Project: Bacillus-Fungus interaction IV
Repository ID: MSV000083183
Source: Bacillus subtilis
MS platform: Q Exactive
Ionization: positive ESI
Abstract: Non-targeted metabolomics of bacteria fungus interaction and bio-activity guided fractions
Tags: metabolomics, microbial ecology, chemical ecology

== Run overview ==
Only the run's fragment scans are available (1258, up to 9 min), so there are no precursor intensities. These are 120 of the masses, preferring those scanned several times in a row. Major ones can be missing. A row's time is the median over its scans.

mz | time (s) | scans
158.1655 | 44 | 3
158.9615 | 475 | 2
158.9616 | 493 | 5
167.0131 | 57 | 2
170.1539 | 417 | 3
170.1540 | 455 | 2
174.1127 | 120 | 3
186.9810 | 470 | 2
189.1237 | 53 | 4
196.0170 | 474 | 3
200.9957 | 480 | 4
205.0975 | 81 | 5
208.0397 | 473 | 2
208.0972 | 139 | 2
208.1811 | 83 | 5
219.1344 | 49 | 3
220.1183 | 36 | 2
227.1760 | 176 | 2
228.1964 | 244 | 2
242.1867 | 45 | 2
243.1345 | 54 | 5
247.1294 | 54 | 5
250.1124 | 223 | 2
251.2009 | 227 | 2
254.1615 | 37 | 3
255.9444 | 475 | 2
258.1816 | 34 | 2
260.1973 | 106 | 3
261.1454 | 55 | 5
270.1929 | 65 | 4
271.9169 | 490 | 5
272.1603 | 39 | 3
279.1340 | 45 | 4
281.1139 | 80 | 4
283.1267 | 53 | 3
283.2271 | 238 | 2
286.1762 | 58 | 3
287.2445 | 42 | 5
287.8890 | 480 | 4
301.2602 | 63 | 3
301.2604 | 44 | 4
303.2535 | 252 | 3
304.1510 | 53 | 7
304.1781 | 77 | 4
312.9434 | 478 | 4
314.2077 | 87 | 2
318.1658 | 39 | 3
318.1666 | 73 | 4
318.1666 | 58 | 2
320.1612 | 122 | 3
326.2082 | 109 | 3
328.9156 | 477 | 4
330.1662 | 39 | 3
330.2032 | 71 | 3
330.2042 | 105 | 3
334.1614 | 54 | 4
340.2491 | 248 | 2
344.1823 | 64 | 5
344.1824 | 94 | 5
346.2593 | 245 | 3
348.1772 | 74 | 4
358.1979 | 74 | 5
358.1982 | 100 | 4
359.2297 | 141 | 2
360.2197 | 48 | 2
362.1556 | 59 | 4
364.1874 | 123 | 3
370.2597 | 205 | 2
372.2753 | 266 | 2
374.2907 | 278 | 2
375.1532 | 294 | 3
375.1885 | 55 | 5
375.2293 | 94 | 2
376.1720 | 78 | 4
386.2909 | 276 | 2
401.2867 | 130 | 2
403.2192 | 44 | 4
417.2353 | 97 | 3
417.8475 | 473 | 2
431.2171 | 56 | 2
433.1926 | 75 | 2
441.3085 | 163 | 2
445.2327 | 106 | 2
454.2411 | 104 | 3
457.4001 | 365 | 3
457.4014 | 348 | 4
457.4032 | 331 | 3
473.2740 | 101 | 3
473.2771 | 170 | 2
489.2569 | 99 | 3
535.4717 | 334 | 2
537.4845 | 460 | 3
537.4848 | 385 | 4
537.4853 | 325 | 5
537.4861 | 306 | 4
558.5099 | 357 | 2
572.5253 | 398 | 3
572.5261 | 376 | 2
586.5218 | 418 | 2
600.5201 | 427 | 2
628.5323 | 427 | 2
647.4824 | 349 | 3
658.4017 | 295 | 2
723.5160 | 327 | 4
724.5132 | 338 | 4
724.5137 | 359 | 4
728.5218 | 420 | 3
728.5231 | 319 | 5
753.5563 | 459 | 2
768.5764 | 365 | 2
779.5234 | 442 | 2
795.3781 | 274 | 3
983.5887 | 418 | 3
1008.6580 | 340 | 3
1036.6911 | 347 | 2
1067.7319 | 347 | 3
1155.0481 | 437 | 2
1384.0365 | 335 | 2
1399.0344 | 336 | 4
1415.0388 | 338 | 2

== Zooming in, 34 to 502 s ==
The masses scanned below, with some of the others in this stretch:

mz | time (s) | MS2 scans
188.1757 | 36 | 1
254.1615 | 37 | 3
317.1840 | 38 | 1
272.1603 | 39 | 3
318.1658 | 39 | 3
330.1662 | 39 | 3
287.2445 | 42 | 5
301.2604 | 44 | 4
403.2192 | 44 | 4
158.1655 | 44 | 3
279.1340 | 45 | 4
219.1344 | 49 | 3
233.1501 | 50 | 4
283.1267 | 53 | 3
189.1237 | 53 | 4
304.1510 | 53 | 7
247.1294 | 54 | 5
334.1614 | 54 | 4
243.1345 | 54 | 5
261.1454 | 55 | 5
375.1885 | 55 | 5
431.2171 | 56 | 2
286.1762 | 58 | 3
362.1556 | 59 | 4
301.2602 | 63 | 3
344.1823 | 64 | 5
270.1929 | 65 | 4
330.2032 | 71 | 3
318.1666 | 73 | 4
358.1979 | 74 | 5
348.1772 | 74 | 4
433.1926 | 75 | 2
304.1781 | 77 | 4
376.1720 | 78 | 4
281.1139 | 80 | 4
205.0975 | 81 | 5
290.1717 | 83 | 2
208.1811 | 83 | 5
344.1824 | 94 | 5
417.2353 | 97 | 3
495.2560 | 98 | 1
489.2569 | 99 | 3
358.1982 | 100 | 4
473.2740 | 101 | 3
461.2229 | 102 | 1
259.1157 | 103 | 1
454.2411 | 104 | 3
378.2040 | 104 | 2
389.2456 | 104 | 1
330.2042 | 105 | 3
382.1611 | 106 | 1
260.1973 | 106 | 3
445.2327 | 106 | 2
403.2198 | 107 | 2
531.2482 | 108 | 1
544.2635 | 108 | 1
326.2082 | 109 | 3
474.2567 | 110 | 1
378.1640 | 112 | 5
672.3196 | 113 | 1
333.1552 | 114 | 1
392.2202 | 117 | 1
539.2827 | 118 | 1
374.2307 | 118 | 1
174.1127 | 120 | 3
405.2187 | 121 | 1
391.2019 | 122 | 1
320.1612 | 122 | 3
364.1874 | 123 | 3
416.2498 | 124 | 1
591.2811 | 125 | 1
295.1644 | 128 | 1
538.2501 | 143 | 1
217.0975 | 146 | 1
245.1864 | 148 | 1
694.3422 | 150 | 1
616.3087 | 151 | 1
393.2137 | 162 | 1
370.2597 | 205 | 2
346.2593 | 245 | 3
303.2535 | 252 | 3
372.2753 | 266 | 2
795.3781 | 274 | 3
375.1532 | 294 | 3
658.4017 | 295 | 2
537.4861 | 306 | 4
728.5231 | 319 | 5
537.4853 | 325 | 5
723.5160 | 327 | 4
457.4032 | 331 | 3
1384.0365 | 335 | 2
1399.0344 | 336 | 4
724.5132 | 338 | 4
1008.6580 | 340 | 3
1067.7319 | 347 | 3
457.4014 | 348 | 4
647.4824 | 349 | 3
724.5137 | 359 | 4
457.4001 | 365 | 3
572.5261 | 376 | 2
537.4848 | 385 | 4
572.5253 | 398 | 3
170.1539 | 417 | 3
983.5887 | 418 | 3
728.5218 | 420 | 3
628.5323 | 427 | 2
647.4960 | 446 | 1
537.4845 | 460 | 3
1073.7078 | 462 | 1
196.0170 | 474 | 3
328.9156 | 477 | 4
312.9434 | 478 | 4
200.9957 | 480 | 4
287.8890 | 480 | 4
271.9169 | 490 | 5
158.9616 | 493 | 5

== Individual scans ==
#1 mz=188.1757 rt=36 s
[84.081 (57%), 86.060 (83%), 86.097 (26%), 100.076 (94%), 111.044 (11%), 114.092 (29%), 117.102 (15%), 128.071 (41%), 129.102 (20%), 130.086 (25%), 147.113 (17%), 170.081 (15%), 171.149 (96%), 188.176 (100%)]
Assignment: Ion C9H22N3O+, likely [M+H]+ of C9H21N3O; structure open.
Peaks:
188.176 = C9H22N3O+ (precursor)
171.149 = C9H19N2O+ loss of NH3
129.102 = C6H13N2O+ loss of C3H9N
117.102 = C5H13N2O+ loss of C4H9N
114.092 = C6H12NO+ loss of C3H10N2
100.076 = C5H10NO+ loss of C4H12N2
86.097 = C5H12N+
86.060 = C4H8NO+
84.081 = C5H10N+
Ranked candidates for C9H21N3O [M+H]+:
N1-Acetylspermidine, CC(=O)NCCCNCCCCN: 0.11
none of these: 0.89

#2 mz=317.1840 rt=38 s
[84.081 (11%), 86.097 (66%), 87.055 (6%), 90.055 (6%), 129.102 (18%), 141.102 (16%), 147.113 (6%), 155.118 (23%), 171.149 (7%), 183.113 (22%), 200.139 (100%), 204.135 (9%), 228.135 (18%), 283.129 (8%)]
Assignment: Ion C13H25N4O5+, likely [M+H]+ of C13H24N4O5; structure open.
Peaks:
228.135 = C10H18N3O3+ loss of C3H7NO2
204.135 = C8H18N3O3+
200.139 = C9H18N3O2+
183.113 = C9H15N2O2+
171.149 = C9H19N2O+
155.118 = C8H15N2O+
147.113 = C6H15N2O2+
141.102 = C7H13N2O+
129.102 = C6H13N2O+
90.055 = C3H8NO2+
87.055 = C3H7N2O+
86.097 = C5H12N+
84.081 = C5H10N+
Ranked candidates for C13H24N4O5 [M+H]+:
Asn-Ile-Ala, CCC(C)C(NC(=O)C(N)CC(N)=O)C(=O)NC(C)C(=O)O: 0.41
Asn-Leu-Ala, CC(C)CC(NC(=O)C(N)CC(N)=O)C(=O)NC(C)C(=O)O: 0.07
none of these: 0.52

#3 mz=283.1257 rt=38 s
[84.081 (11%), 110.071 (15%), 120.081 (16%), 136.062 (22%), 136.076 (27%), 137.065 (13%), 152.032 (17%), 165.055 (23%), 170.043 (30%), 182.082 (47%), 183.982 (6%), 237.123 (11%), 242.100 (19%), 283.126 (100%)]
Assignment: Best ion formula, uncertain: C11H20N2NaO5+. A better scan would help confirm this.
Peaks:
283.126 = C11H20N2NaO5+ (precursor)
242.100 = C9H17NNaO5+ loss of C2H3N
182.082 = C9H12NO3+
170.043 = C5H9NNaO4+
165.055 = C9H9O3+
152.032 = C5H7NNaO3+
136.076 = C8H10NO+
120.081 = C8H10N+
84.081 = C5H10N+
Ranked candidates for C11H20N2O5 [M+Na]+:
gamma-Glutamylleucine, CC(C)CC(NC(=O)CCC(N)C(=O)O)C(=O)O: 0.07
gamma-Glu-Ile, CCC(C)C(NC(=O)CCC(N)C(=O)O)C(=O)O: 0.03
none of these: 0.90

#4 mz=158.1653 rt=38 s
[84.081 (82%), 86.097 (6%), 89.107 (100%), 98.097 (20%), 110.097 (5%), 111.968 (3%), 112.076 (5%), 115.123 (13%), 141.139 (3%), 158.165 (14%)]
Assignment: Ion C8H20N3+, likely [M+H]+ of C8H19N3; structure open.
Peaks:
158.165 = C8H20N3+ (precursor)
115.123 = C6H15N2+ loss of C2H5N
98.097 = C6H12N+ loss of C2H8N2
89.107 = C4H13N2+ loss of C4H7N
86.097 = C5H12N+ loss of C3H8N2
84.081 = C5H10N+ loss of C3H10N2

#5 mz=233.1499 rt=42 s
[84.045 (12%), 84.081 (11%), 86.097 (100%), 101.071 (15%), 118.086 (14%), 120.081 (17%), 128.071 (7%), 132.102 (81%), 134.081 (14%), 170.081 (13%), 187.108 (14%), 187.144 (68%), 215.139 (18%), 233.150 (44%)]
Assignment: Ion C10H21N2O4+, likely [M+H]+ of C10H20N2O4; structure open. Class: Carboxylic acids and derivatives.
Peaks:
233.150 = C10H21N2O4+ (precursor)
215.139 = C10H19N2O3+ loss of H2O
187.144 = C9H19N2O2+ loss of CH2O2
187.108 = C8H15N2O3+ loss of C2H6O
170.081 = C8H12NO3+
134.081 = C5H12NO3+ loss of C5H9NO
132.102 = C6H14NO2+
128.071 = C6H10NO2+
120.081 = C8H10N+
118.086 = C5H12NO2+
101.071 = C4H9N2O+
86.097 = C5H12N+
84.081 = C5H10N+
84.045 = C4H6NO+
Ranked candidates for C10H20N2O4 [M+H]+:
Threonylleucine, CC(C)CC(NC(=O)C(N)C(C)O)C(=O)O: 0.06
Thr-Ile, CCC(C)C(NC(=O)C(N)C(C)O)C(=O)O: 0.04
none of these: 0.90

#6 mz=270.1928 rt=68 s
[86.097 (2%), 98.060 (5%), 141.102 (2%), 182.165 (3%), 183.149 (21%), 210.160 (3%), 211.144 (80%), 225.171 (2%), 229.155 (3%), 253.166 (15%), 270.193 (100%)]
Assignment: Ion C12H24N5O2+, likely [M+H]+ of C12H23N5O2; structure open.
Peaks:
270.193 = C12H24N5O2+ (precursor)
253.166 = C12H21N4O2+ loss of NH3
211.144 = C11H19N2O2+ loss of CH5N3
183.149 = C10H19N2O+ loss of C2H5N3O
98.060 = C5H8NO+
Ranked candidates for C12H23N5O2 [M+H]+:
cyclo(L-Leu-Arg), CC(C)CC1NC(=O)C(CCCNC(=N)N)NC1=O: 0.44
CCC(C)C1NC(=O)C(CCCNC(=N)N)NC1=O (in silico): 0.07
none of these: 0.49

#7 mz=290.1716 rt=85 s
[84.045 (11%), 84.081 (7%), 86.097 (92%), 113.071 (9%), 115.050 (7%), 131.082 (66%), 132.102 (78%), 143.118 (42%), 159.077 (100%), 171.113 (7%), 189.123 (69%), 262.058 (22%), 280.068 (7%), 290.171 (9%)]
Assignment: Ion C12H24N3O5+, likely [M+H]+ of C12H23N3O5; structure open. Class: Carboxylic acids and derivatives.
Peaks:
290.171 = C12H24N3O5+ (precursor)
189.123 = C8H17N2O3+
171.113 = C8H15N2O2+
159.077 = C6H11N2O3+
143.118 = C7H15N2O+
132.102 = C6H14NO2+
131.082 = C5H11N2O2+
115.050 = C4H7N2O2+
113.071 = C5H9N2O+
86.097 = C5H12N+
84.081 = C5H10N+
84.045 = C4H6NO+
Ranked candidates for C12H23N3O5 [M+H]+:
Thr-Gly-Leu, CC(C)CC(NC(=O)CNC(=O)C(N)C(C)O)C(=O)O: 0.06
Thr-Gly-Ile, CCC(C)C(NC(=O)CNC(=O)C(N)C(C)O)C(=O)O: 0.04
none of these: 0.90

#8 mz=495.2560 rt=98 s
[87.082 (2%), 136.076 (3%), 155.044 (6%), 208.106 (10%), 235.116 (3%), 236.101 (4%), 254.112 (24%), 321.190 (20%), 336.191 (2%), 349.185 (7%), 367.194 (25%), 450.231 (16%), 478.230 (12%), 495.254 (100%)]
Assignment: Ion C20H36N6NaO7+, likely [M+Na]+ of C20H36N6O7; structure open. Class: Polypeptides.
Peaks:
495.254 = C20H36N6NaO7+ (precursor)
450.231 = C19H33N5NaO6+ loss of CH3NO
349.185 = C15H26N4NaO4+
254.112 = C9H17N3NaO4+
236.101 = C9H15N3NaO3+
235.116 = C9H16N4NaO2+
208.106 = C8H15N3NaO2+
155.044 = C4H8N2NaO3+
136.076 = C8H10NO+

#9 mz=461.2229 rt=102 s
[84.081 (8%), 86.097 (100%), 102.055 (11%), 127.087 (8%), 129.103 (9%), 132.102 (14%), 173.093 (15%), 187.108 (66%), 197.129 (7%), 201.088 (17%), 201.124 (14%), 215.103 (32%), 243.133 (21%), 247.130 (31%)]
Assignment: Low-mass fragments fit 173.093 C7H13N2O3+, 132.102 C6H14NO2+, 129.103 C6H13N2O+, 127.087 C6H11N2O+, 102.055 C4H8NO2+, 86.097 C5H12N+, 84.081 C5H10N+. Commonly read as 86.097 (leucine or isoleucine immonium), though other structures fit. No formula scored well. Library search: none.

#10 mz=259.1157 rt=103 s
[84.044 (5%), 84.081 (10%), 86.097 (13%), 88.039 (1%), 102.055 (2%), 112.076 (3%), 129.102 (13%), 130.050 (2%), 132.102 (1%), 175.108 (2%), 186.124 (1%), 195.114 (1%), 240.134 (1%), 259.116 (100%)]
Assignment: Low-mass fragments fit 129.102 C6H13N2O+, 112.076 C6H10NO+, 102.055 C4H8NO2+, 88.039 C3H6NO2+, 86.097 C5H12N+, 84.081 C5H10N+, 84.044 C4H6NO+. Commonly read as 86.097 (leucine or isoleucine immonium), 84.081 (lysine or pipecolate immonium), 84.044 (glutamate or glutamine fragment), though other structures fit. Candidate ion formulas, none certain: C8H15N6O4+, score 0.16. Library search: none.

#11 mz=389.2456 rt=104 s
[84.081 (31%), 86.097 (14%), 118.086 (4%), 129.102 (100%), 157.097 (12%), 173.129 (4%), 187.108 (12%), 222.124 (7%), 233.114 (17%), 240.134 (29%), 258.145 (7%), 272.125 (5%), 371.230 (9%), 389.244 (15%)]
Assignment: Low-mass fragments fit 157.097 C7H13N2O2+, 129.102 C6H13N2O+, 86.097 C5H12N+, 84.081 C5H10N+. Commonly read as 84.081 (lysine or pipecolate immonium), though other structures fit. No formula scored well. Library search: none.

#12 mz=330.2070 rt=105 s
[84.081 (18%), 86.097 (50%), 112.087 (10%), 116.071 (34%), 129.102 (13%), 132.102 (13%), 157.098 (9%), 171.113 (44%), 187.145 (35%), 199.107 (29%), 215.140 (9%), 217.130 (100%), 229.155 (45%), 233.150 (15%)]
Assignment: Low-mass fragments fit 132.102 C6H14NO2+, 129.102 C6H13N2O+, 116.071 C5H10NO2+, 112.087 C5H10N3+, 86.097 C5H12N+, 84.081 C5H10N+. Commonly read as 86.097 (leucine or isoleucine immonium), 84.081 (lysine or pipecolate immonium), though other structures fit. No formula scored well. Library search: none.

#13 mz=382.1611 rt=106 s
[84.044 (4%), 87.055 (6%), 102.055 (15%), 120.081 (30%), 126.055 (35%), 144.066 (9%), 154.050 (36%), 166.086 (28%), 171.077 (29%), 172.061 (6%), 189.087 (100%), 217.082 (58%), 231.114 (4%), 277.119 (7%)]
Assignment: [M+H]+ of C17H23N3O7; probably Ser-Glu-Phe, NC(CO)C(=O)NC(CCC(=O)O)C(=O)NC(Cc1ccccc1)C(=O)O or a near isomer.
Peaks:
277.119 = C14H17N2O4+
217.082 = C8H13N2O5+
189.087 = C7H13N2O4+
172.061 = C7H10NO4+
171.077 = C7H11N2O3+
166.086 = C9H12NO2+
154.050 = C7H8NO3+
144.066 = C6H10NO3+
126.055 = C6H8NO2+
120.081 = C8H10N+
102.055 = C4H8NO2+
87.055 = C3H7N2O+

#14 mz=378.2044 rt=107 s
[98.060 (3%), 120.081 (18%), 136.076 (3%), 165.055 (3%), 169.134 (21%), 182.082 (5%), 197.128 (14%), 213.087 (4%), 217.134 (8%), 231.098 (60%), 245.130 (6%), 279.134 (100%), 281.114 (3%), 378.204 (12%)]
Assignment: Tentatively Val-Pro-Tyr, CC(C)C(N)C(=O)N1CCCC1C(=O)NC(Cc1ccc(O)cc1)C(=O)O or a related isomer (C19H27N3O5, [M+H]+). Class: Carboxylic acids and derivatives.
Peaks:
378.204 = C19H28N3O5+ (precursor)
279.134 = C14H19N2O4+ loss of C5H9NO
231.098 = C9H15N2O5+
217.134 = C13H17N2O+
197.128 = C10H17N2O2+
182.082 = C9H12NO3+
169.134 = C9H17N2O+
120.081 = C8H10N+

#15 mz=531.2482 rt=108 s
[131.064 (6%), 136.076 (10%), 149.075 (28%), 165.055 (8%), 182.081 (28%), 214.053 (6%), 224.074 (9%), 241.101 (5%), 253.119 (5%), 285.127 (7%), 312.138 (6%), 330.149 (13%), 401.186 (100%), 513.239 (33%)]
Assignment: Ion C23H39N4O8S+, likely [M+H]+ of C23H38N4O8S; structure open.
Peaks:
513.239 = C23H37N4O7S+ loss of H2O
401.186 = C17H29N4O5S+
330.149 = C14H24N3O4S+
312.138 = C14H22N3O3S+
253.119 = C12H17N2O4+
224.074 = C11H14NO2S+
214.053 = C9H12NO3S+
182.081 = C9H12NO3+
165.055 = C9H9O3+
149.075 = C5H13N2OS+
136.076 = C8H10NO+
131.064 = C5H11N2S+

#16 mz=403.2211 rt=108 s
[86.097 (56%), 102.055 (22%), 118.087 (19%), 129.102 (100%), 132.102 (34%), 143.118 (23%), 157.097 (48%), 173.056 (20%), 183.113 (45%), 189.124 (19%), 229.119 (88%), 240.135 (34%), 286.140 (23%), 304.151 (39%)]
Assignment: Best ion formula, uncertain: C17H31N4O7+. A better scan would help confirm this.
Peaks:
304.151 = C12H22N3O6+ loss of C5H9NO
286.140 = C12H20N3O5+
240.135 = C11H18N3O3+
229.119 = C10H17N2O4+
189.124 = C8H17N2O3+
183.113 = C9H15N2O2+
173.056 = C6H9N2O4+
157.097 = C7H13N2O2+
143.118 = C7H15N2O+
132.102 = C6H14NO2+
129.102 = C6H13N2O+
118.087 = C5H12NO2+
102.055 = C4H8NO2+
86.097 = C5H12N+

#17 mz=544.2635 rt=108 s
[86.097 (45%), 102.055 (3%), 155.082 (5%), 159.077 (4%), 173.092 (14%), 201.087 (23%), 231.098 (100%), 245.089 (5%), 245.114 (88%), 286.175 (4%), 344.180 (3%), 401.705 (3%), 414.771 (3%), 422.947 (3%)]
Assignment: Ion C23H38N5O10+, likely [M+H]+ of C23H37N5O10; structure open.
Peaks:
245.114 = C10H17N2O5+
245.089 = C8H13N4O5+
231.098 = C9H15N2O5+
201.087 = C8H13N2O4+
173.092 = C7H13N2O3+
159.077 = C6H11N2O3+
155.082 = C7H11N2O2+
86.097 = C5H12N+

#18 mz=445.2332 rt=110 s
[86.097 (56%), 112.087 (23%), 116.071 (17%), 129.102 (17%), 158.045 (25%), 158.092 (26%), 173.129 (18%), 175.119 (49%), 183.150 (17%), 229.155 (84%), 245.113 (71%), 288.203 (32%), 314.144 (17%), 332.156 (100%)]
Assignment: Low-mass fragments fit 173.129 C8H17N2O2+, 158.092 C6H12N3O2+, 129.102 C6H13N2O+, 116.071 C5H10NO2+, 112.087 C5H10N3+, 86.097 C5H12N+. Commonly read as 86.097 (leucine or isoleucine immonium), though other structures fit. No formula scored well. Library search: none.

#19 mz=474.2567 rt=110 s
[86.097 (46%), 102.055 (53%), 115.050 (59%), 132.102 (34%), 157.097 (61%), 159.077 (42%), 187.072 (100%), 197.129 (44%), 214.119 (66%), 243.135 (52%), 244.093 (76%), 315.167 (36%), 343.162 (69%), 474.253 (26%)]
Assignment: Ion C20H36N5O8+, likely [M+H]+ of C20H35N5O8; structure open. Class: Polypeptides.
Peaks:
474.253 = C20H36N5O8+ (precursor)
343.162 = C14H23N4O6+
315.167 = C13H23N4O5+
244.093 = C9H14N3O5+
243.135 = C11H19N2O4+
214.119 = C9H16N3O3+
197.129 = C10H17N2O2+
187.072 = C7H11N2O4+
159.077 = C6H11N2O3+
157.097 = C7H13N2O2+
132.102 = C6H14NO2+
115.050 = C4H7N2O2+
102.055 = C4H8NO2+
86.097 = C5H12N+

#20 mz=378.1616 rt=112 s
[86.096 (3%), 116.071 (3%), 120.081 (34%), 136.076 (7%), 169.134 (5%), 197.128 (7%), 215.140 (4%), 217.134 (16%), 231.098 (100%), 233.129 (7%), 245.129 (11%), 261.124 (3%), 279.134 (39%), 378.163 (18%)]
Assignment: Low-mass fragments fit 169.134 C9H17N2O+, 136.076 C8H10NO+, 120.081 C8H10N+. Commonly read as 120.081 (phenylalanine immonium), though other structures fit. No formula scored well. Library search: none.

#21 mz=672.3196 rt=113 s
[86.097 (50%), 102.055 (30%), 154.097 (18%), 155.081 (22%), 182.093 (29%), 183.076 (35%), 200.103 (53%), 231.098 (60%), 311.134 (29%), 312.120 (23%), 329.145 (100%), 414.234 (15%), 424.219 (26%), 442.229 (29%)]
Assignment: Low-mass fragments fit 154.097 C7H12N3O+, 102.055 C4H8NO2+, 86.097 C5H12N+. Commonly read as 86.097 (leucine or isoleucine immonium), though other structures fit. Candidate ion formulas, none certain: C27H50N3O16+, score 0.18. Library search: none.

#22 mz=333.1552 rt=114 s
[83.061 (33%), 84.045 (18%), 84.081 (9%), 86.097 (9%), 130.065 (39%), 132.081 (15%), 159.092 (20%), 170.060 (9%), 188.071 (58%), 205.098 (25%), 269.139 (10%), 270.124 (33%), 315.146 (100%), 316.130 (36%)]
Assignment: Tentatively Glutaminyl-tryptophan, NC(=O)CCC(N)C(=O)NC(Cc1c[nH]c2ccccc12)C(=O)O or a related isomer (C16H20N4O4, [M+H]+). Class: Carboxylic acids and derivatives.
Peaks:
316.130 = C16H18N3O4+ loss of NH3
315.146 = C16H19N4O3+ loss of H2O
270.124 = C15H16N3O2+ loss of CH5NO2
269.139 = C15H17N4O+ loss of CH2O2 + H2O
205.098 = C11H13N2O2+
188.071 = C11H10NO2+
170.060 = C11H8NO+
159.092 = C10H11N2+
132.081 = C9H10N+
130.065 = C9H8N+
86.097 = C5H12N+
84.081 = C5H10N+
84.045 = C4H6NO+
83.061 = C4H7N2+

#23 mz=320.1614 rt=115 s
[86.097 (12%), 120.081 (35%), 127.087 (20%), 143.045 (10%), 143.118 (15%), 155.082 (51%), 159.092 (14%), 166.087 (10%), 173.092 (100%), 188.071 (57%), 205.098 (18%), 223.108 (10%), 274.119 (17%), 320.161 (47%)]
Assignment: Best ion formula, uncertain: C16H22N3O4+.
Peaks:
320.161 = C16H22N3O4+ (precursor)
274.119 = C14H16N3O3+ loss of C2H6O
223.108 = C11H15N2O3+ loss of C5H7NO
205.098 = C11H13N2O2+
188.071 = C11H10NO2+
173.092 = C7H13N2O3+
166.087 = C9H12NO2+
159.092 = C10H11N2+
155.082 = C7H11N2O2+
143.118 = C7H15N2O+
143.045 = C5H7N2O3+
127.087 = C6H11N2O+
120.081 = C8H10N+
86.097 = C5H12N+
Ranked candidates for C16H21N3O4 [M+H]+:
Pro-Gly-Phe, O=C(CNC(=O)C1CCCN1)NC(Cc1ccccc1)C(=O)O: 0.14
none of these: 0.86

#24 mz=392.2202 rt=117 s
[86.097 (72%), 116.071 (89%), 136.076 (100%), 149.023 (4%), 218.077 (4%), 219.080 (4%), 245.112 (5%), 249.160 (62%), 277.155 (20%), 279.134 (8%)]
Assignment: Ion C20H30N3O5+, likely [M+H]+ of C20H29N3O5; structure open. Class: Carboxylic acids and derivatives.
Peaks:
279.134 = C14H19N2O4+
277.155 = C15H21N2O3+
249.160 = C14H21N2O2+
218.077 = C7H12N3O5+
149.023 = C8H5O3+
136.076 = C8H10NO+
116.071 = C5H10NO2+
86.097 = C5H12N+
Ranked candidates for C20H29N3O5 [M+H]+:
Leu-Tyr-Pro, CC(C)CC(N)C(=O)NC(Cc1ccc(O)cc1)C(=O)N1CCCC1C(=O)O: 0.20
Ile-Tyr-Pro, CCC(C)C(N)C(=O)NC(Cc1ccc(O)cc1)C(=O)N1CCCC1C(=O)O: 0.11
none of these: 0.69

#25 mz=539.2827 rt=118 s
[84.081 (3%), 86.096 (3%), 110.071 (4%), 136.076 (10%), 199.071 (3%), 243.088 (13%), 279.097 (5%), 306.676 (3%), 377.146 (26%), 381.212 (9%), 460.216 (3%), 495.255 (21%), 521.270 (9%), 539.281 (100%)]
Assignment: Best ion formula, uncertain: C24H39N6O8+. Another ion of the same compound would help confirm this.
Peaks:
539.281 = C24H39N6O8+ (precursor)
377.146 = C17H21N4O6+
279.097 = C13H15N2O5+
243.088 = C12H11N4O2+
199.071 = C8H11N2O4+
136.076 = C8H10NO+
110.071 = C5H8N3+
86.096 = C5H12N+
84.081 = C5H10N+

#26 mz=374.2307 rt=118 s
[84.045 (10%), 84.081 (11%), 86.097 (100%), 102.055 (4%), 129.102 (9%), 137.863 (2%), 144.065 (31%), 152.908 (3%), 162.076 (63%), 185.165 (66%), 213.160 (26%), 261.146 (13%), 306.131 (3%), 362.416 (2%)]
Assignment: Ion C17H32N3O6+, likely [M+H]+ of C17H31N3O6; structure open.
Peaks:
213.160 = C11H21N2O2+
185.165 = C10H21N2O+
162.076 = C6H12NO4+
144.065 = C6H10NO3+
129.102 = C6H13N2O+
102.055 = C4H8NO2+
86.097 = C5H12N+
84.081 = C5H10N+
84.045 = C4H6NO+

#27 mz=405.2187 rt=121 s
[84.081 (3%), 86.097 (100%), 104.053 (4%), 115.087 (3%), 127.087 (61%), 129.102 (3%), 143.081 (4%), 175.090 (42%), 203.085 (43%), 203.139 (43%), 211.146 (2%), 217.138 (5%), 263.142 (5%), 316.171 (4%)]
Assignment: Ion C17H33N4O5S+, likely [M+H]+ of C17H32N4O5S; structure open. Class: Polypeptides.
Peaks:
263.142 = C11H23N2O3S+
217.138 = C10H21N2OS+
203.139 = C9H19N2O3+
175.090 = C7H15N2OS+
127.087 = C6H11N2O+
86.097 = C5H12N+

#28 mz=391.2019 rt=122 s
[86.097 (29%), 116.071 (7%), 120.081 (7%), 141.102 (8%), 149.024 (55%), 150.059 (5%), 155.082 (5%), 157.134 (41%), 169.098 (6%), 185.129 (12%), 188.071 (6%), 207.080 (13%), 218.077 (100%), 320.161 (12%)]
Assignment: Ion C16H31N4O5S+, likely [M+H]+ of C16H30N4O5S; structure open. Class: Polypeptides.
Peaks:
218.077 = C7H12N3O5+
188.071 = C11H10NO2+
185.129 = C9H17N2O2+
169.098 = C8H13N2O2+
157.134 = C8H17N2O+
155.082 = C7H11N2O2+
150.059 = C5H12NO2S+
149.024 = C8H5O3+
141.102 = C7H13N2O+
120.081 = C8H10N+
116.071 = C5H10NO2+
86.097 = C5H12N+
Ranked candidates for C16H30N4O5S [M+H]+:
CSCCC(NC(=O)CNC(=O)C(CC(C)C)NC(=O)C(C)N)C(=O)O (in silico): 0.07
CCC(C)C(NC(=O)C(C)N)C(=O)NCC(=O)NC(CCSC)C(=O)O (in silico): 0.03
none of these: 0.90

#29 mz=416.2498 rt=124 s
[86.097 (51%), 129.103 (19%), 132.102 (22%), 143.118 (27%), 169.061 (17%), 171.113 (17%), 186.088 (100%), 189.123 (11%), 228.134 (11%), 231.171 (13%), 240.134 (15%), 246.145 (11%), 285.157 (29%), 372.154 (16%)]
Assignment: Ion C18H34N5O6+, likely [M+H]+ of C18H33N5O6; structure open.
Peaks:
285.157 = C12H21N4O4+
246.145 = C10H20N3O4+
240.134 = C11H18N3O3+
231.171 = C11H23N2O3+
228.134 = C10H18N3O3+
189.123 = C8H17N2O3+
186.088 = C7H12N3O3+
171.113 = C8H15N2O2+
169.061 = C7H9N2O3+
143.118 = C7H15N2O+
132.102 = C6H14NO2+
129.103 = C6H13N2O+
86.097 = C5H12N+

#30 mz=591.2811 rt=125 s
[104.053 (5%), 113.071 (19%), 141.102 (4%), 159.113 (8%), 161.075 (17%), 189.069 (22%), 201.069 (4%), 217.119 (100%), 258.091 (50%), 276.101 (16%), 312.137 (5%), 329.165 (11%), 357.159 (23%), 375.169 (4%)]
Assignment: Ion C24H43N6O9S+, likely [M+H]+ of C24H42N6O9S; structure open. Class: Carboxylic acids and derivatives.
Peaks:
329.165 = C14H25N4O3S+
312.137 = C14H22N3O3S+
217.119 = C9H17N2O4+
161.075 = C6H13N2OS+
159.113 = C7H15N2O2+
113.071 = C5H9N2O+
104.053 = C4H10NS+
Ranked candidates for C24H42N6O9S [M+H]+:
CSCCC(NC(=O)CN)C(=O)NC(CO)C(=O)NC(C(=O)N1CCCC1C(=O)NC(C(=O)O)C(C)O)C(C)C (in silico): 0.17
none of these: 0.83

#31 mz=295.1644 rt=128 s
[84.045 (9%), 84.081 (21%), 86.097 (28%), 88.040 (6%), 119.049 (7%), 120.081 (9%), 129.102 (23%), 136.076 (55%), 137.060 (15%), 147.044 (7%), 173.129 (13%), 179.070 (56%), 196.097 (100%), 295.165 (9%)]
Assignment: Ion C15H23N2O4+, likely [M+H]+ of C15H22N2O4; structure open. Class: Carboxylic acids and derivatives.
Peaks:
295.165 = C15H23N2O4+ (precursor)
196.097 = C10H14NO3+ loss of C5H9NO
179.070 = C10H11O3+
173.129 = C8H17N2O2+
147.044 = C9H7O2+
137.060 = C8H9O2+
136.076 = C8H10NO+
129.102 = C6H13N2O+
120.081 = C8H10N+
119.049 = C8H7O+
88.040 = C3H6NO2+
86.097 = C5H12N+
84.081 = C5H10N+
84.045 = C4H6NO+
Ranked candidates for C15H22N2O4 [M+H]+:
COC(=O)C(Cc1ccc(O)cc1)NC(=O)C(N)C(C)C: 0.18
none of these: 0.82

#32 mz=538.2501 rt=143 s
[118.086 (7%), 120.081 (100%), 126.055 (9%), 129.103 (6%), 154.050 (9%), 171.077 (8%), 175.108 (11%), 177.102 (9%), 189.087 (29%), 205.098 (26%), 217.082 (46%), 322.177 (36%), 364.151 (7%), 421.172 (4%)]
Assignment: Ion C24H36N5O9+, likely [M+H]+ of C24H35N5O9; structure open. Class: Polypeptides.
Peaks:
421.172 = C19H25N4O7+
364.151 = C17H22N3O6+
322.177 = C16H24N3O4+
217.082 = C8H13N2O5+
205.098 = C11H13N2O2+
189.087 = C7H13N2O4+
177.102 = C10H13N2O+
175.108 = C7H15N2O3+
171.077 = C7H11N2O3+
154.050 = C7H8NO3+
129.103 = C6H13N2O+
126.055 = C6H8NO2+
120.081 = C8H10N+
118.086 = C5H12NO2+
Ranked candidates for C24H35N5O9 [M+H]+:
CC(C)C(NC(=O)CNC(=O)C(Cc1ccccc1)NC(=O)C(CCC(=O)O)NC(=O)C(N)CO)C(=O)O (in silico): 0.17
none of these: 0.83

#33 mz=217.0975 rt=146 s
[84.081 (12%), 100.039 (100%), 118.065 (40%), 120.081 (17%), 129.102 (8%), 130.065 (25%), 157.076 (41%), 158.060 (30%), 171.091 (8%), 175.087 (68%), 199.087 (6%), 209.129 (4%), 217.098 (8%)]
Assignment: Composition C12H13N2O2+; not identified further.
Peaks:
217.098 = C12H13N2O2+ (precursor)
199.087 = C12H11N2O+ loss of H2O
175.087 = C10H11N2O+ loss of C2H2O
171.091 = C11H11N2+ loss of CH2O2
158.060 = C10H8NO+ loss of C2H5NO
157.076 = C10H9N2+ loss of C2H4O2
130.065 = C9H8N+ loss of C3H5NO2
120.081 = C8H10N+ loss of C4H3NO2
118.065 = C8H8N+ loss of C4H5NO2
100.039 = C4H6NO2+

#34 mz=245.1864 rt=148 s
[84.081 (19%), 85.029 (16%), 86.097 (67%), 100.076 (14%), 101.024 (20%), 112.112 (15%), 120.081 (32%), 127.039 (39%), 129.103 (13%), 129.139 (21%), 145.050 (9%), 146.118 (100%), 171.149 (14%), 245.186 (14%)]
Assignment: Ion C12H25N2O3+, likely [M+H]+ of C12H24N2O3; structure open. Class: Carboxylic acids and derivatives.
Peaks:
245.186 = C12H25N2O3+ (precursor)
171.149 = C9H19N2O+ loss of C3H6O2
146.118 = C7H16NO2+ loss of C5H9NO
129.139 = C7H17N2+
129.103 = C6H13N2O+
127.039 = C6H7O3+
120.081 = C8H10N+
112.112 = C7H14N+
101.024 = C4H5O3+
100.076 = C5H10NO+
86.097 = C5H12N+
85.029 = C4H5O2+
84.081 = C5H10N+
Ranked candidates for C12H24N2O3 [M+H]+:
H-Leu-Ile-OH, CCC(C)C(NC(=O)C(N)CC(C)C)C(=O)O: 0.06
Leucylleucine, CC(C)CC(N)C(=O)NC(CC(C)C)C(=O)O: 0.05
2-(6-aminohexanoylamino)-4-methylpentanoic acid, CC(C)CC(NC(=O)CCCCCN)C(=O)O: 0.04
Isoleucylisoleucine, CCC(C)C(N)C(=O)NC(C(=O)O)C(C)CC: 0.03
none of these: 0.82

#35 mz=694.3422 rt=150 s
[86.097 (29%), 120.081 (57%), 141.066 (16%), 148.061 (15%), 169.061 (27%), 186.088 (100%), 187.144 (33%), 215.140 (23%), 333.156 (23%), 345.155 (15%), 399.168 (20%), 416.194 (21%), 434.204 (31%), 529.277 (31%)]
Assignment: Ion C31H48N7O11+, likely [M+H]+ of C31H47N7O11; structure open.
Peaks:
416.194 = C20H26N5O5+
215.140 = C10H19N2O3+
187.144 = C9H19N2O2+
186.088 = C7H12N3O3+
169.061 = C7H9N2O3+
148.061 = C5H10NO4+
141.066 = C6H9N2O2+
120.081 = C8H10N+
86.097 = C5H12N+

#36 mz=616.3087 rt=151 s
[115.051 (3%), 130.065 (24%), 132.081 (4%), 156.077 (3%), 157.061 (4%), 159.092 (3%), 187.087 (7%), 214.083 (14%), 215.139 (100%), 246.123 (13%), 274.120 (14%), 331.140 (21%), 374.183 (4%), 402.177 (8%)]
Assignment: Ion C29H42N7O8+, likely [M+H]+ of C29H41N7O8; structure open. Class: Polypeptides.
Peaks:
402.177 = C19H24N5O5+
215.139 = C10H19N2O3+
214.083 = C8H12N3O4+
187.087 = C11H11N2O+
157.061 = C6H9N2O3+
132.081 = C9H10N+
130.065 = C9H8N+
Ranked candidates for C29H41N7O8 [M+H]+:
CC(NC(=O)CNC(=O)C(Cc1c[nH]c2ccccc12)NC(=O)C(N)CO)C(=O)N1CCCC1C(=O)NC(C(=O)O)C(C)C (in silico): 0.13
none of these: 0.87

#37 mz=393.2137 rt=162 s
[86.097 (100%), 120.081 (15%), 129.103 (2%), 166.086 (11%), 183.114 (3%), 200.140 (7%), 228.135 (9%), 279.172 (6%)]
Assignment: Ion C19H29N4O5+, likely [M+H]+ of C19H28N4O5; structure open. Class: Polypeptides.
Peaks:
279.172 = C15H23N2O3+
228.135 = C10H18N3O3+
200.140 = C9H18N3O2+
166.086 = C9H12NO2+
120.081 = C8H10N+
86.097 = C5H12N+
Ranked candidates for C19H28N4O5 [M+H]+:
CC(C)CC(NC(=O)CNC(=O)CN)C(=O)NC(Cc1ccccc1)C(=O)O (in silico): 0.17
none of these: 0.83

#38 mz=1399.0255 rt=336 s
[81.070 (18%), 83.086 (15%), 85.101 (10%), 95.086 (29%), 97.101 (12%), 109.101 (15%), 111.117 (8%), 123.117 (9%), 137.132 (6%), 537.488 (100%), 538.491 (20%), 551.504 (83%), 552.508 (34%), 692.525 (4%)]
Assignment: Low-mass fragments fit 137.132 C10H17+, 123.117 C9H15+, 111.117 C8H15+, 109.101 C8H13+, 97.101 C7H13+, 95.086 C7H11+, 85.101 C6H13+, 83.086 C6H11+, 81.070 C6H9+. No formula scored well. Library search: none.

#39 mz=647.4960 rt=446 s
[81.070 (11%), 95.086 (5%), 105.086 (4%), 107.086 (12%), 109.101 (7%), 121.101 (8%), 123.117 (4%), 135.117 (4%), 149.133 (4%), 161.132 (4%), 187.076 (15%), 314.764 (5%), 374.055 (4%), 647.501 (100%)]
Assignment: Low-mass fragments fit 161.132 C12H17+, 149.133 C11H17+, 135.117 C10H15+, 123.117 C9H15+, 121.101 C9H13+, 109.101 C8H13+, 107.086 C8H11+, 95.086 C7H11+, 81.070 C6H9+. Candidate ion formulas, none certain: C43H68O2P+, score 0.16. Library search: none.

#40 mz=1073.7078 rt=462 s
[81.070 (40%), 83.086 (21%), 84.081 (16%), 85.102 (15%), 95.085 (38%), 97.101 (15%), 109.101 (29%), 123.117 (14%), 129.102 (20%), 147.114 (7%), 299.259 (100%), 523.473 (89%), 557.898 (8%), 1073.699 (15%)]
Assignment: Low-mass fragments fit 129.102 C6H13N2O+, 123.117 C9H15+, 109.101 C8H13+, 97.101 C7H13+, 95.085 C7H11+, 85.102 C6H13+, 84.081 C5H10N+, 83.086 C6H11+, 81.070 C6H9+. Commonly read as 84.081 (lysine or pipecolate immonium), though other structures fit. No formula scored well. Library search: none.

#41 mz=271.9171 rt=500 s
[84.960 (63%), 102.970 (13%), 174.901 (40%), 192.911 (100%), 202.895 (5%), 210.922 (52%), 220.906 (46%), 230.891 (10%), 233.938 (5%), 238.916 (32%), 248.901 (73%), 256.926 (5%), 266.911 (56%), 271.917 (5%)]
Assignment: Likely inorganic or metal-containing ion.

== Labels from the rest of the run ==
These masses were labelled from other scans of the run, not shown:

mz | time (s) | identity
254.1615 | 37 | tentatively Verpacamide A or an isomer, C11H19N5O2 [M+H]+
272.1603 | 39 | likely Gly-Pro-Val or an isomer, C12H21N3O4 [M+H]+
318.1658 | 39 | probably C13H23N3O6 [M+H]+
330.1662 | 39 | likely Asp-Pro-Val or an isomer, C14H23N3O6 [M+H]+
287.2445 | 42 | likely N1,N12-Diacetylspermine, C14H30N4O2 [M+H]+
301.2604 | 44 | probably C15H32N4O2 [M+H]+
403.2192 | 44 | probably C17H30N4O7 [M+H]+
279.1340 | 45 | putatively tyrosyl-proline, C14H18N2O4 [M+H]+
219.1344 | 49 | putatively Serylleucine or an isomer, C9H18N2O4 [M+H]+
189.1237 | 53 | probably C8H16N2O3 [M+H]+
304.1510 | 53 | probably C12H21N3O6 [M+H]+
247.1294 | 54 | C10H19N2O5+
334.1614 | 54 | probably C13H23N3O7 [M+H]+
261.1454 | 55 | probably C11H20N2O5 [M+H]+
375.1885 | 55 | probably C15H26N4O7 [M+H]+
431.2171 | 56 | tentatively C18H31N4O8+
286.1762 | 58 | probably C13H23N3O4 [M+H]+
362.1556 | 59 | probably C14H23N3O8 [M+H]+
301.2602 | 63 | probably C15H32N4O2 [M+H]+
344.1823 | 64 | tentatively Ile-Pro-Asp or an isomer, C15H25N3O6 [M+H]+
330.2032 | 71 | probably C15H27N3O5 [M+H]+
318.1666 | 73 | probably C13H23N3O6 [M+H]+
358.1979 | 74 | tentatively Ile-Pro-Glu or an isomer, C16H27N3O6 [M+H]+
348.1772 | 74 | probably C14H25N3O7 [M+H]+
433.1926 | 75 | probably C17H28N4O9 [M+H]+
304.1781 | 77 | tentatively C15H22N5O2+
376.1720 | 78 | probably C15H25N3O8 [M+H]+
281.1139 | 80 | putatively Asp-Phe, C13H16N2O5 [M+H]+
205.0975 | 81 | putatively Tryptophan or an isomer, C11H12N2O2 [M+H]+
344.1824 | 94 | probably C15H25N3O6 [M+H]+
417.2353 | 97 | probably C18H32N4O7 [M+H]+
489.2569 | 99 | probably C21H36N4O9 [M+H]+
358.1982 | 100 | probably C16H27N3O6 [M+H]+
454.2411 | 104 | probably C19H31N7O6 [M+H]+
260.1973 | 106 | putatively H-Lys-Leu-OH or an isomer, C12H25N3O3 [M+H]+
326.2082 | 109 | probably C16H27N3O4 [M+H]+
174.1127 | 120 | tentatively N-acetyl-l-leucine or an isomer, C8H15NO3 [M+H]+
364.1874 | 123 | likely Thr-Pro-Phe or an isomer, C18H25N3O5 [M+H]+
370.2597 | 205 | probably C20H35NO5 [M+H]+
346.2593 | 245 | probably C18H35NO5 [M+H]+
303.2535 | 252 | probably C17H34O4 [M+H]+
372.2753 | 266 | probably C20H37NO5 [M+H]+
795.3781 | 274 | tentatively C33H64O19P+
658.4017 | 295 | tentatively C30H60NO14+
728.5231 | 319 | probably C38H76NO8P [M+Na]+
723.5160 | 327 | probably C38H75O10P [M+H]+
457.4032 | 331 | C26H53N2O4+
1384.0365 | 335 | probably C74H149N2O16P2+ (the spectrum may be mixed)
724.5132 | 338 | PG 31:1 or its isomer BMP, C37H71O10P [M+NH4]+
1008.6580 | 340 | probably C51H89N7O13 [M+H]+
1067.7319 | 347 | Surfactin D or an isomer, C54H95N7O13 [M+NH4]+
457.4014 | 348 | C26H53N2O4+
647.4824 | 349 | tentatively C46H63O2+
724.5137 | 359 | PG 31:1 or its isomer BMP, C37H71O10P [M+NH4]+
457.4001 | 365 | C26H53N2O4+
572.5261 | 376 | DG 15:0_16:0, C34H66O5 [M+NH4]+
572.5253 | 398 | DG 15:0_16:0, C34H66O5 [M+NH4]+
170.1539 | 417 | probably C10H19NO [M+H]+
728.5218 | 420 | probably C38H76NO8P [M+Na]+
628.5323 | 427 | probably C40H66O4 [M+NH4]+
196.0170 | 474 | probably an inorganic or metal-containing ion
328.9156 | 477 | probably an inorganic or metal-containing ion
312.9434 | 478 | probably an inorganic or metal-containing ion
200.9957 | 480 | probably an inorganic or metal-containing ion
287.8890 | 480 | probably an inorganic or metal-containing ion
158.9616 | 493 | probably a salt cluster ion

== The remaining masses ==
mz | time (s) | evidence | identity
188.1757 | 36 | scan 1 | probably C9H21N3O [M+H]+
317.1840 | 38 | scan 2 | probably C13H24N4O5 [M+H]+
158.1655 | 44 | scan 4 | probably C8H19N3 [M+H]+
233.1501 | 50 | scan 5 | probably C10H20N2O4 [M+H]+
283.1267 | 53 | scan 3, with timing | probably [M+Na]+ of the molecule that gives 261.1454 (C11H20N2O5)
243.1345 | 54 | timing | probably [M+H-H2O]+ of the molecule that gives 261.1454 (C11H20N2O5)
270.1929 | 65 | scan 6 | probably C12H23N5O2 [M+H]+
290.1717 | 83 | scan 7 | probably C12H23N3O5 [M+H]+
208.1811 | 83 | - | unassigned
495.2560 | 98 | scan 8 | probably C20H36N6O7 [M+Na]+
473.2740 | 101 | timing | probably [M+H]+ of the molecule that gives 495.2560 (C20H36N6O7)
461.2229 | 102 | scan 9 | unassigned
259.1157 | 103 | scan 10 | unassigned
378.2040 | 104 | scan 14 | tentatively Val-Pro-Tyr or an isomer, C19H27N3O5 [M+H]+
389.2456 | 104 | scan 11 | unassigned
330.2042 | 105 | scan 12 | unassigned
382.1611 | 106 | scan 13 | likely Ser-Glu-Phe or an isomer, C17H23N3O7 [M+H]+
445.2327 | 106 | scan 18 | unassigned
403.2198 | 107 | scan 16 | tentatively C17H31N4O7+
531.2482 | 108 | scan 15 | probably C23H38N4O8S [M+H]+
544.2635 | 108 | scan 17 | probably C23H37N5O10 [M+H]+
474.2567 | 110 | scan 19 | probably C20H35N5O8 [M+H]+
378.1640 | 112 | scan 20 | unassigned
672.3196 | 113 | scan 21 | unassigned
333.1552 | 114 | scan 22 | tentatively Glutaminyl-tryptophan or an isomer, C16H20N4O4 [M+H]+
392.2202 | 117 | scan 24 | probably C20H29N3O5 [M+H]+
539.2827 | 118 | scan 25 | tentatively C24H39N6O8+
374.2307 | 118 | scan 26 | probably C17H31N3O6 [M+H]+
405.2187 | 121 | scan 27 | probably C17H32N4O5S [M+H]+
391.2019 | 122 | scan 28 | probably C16H30N4O5S [M+H]+
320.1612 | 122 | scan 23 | tentatively C16H22N3O4+
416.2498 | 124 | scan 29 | probably C18H33N5O6 [M+H]+
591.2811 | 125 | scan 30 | probably C24H42N6O9S [M+H]+
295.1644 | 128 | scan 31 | probably C15H22N2O4 [M+H]+
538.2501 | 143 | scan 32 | probably C24H35N5O9 [M+H]+
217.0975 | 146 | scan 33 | C12H13N2O2+
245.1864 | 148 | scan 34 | probably C12H24N2O3 [M+H]+
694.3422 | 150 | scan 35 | probably C31H47N7O11 [M+H]+
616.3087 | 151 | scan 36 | probably C29H41N7O8 [M+H]+
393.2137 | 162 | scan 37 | probably C19H28N4O5 [M+H]+
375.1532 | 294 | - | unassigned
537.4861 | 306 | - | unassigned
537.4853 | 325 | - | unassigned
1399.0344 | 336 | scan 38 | unassigned
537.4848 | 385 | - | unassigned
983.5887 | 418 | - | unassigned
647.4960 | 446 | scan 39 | unassigned
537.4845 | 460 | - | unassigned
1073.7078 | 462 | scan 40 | unassigned
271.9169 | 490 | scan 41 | probably an inorganic or metal-containing ion

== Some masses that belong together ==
- At 55 s, 3 masses probably come from one molecule, C11H20N2O5: 261.1454 [M+H]+, 283.1267 [M+Na]+ and 243.1345 [M+H-H2O]+.
- At 98 s, 2 masses probably come from one molecule, C20H36N6O7: 495.2560 [M+Na]+ and 473.2740 [M+H]+.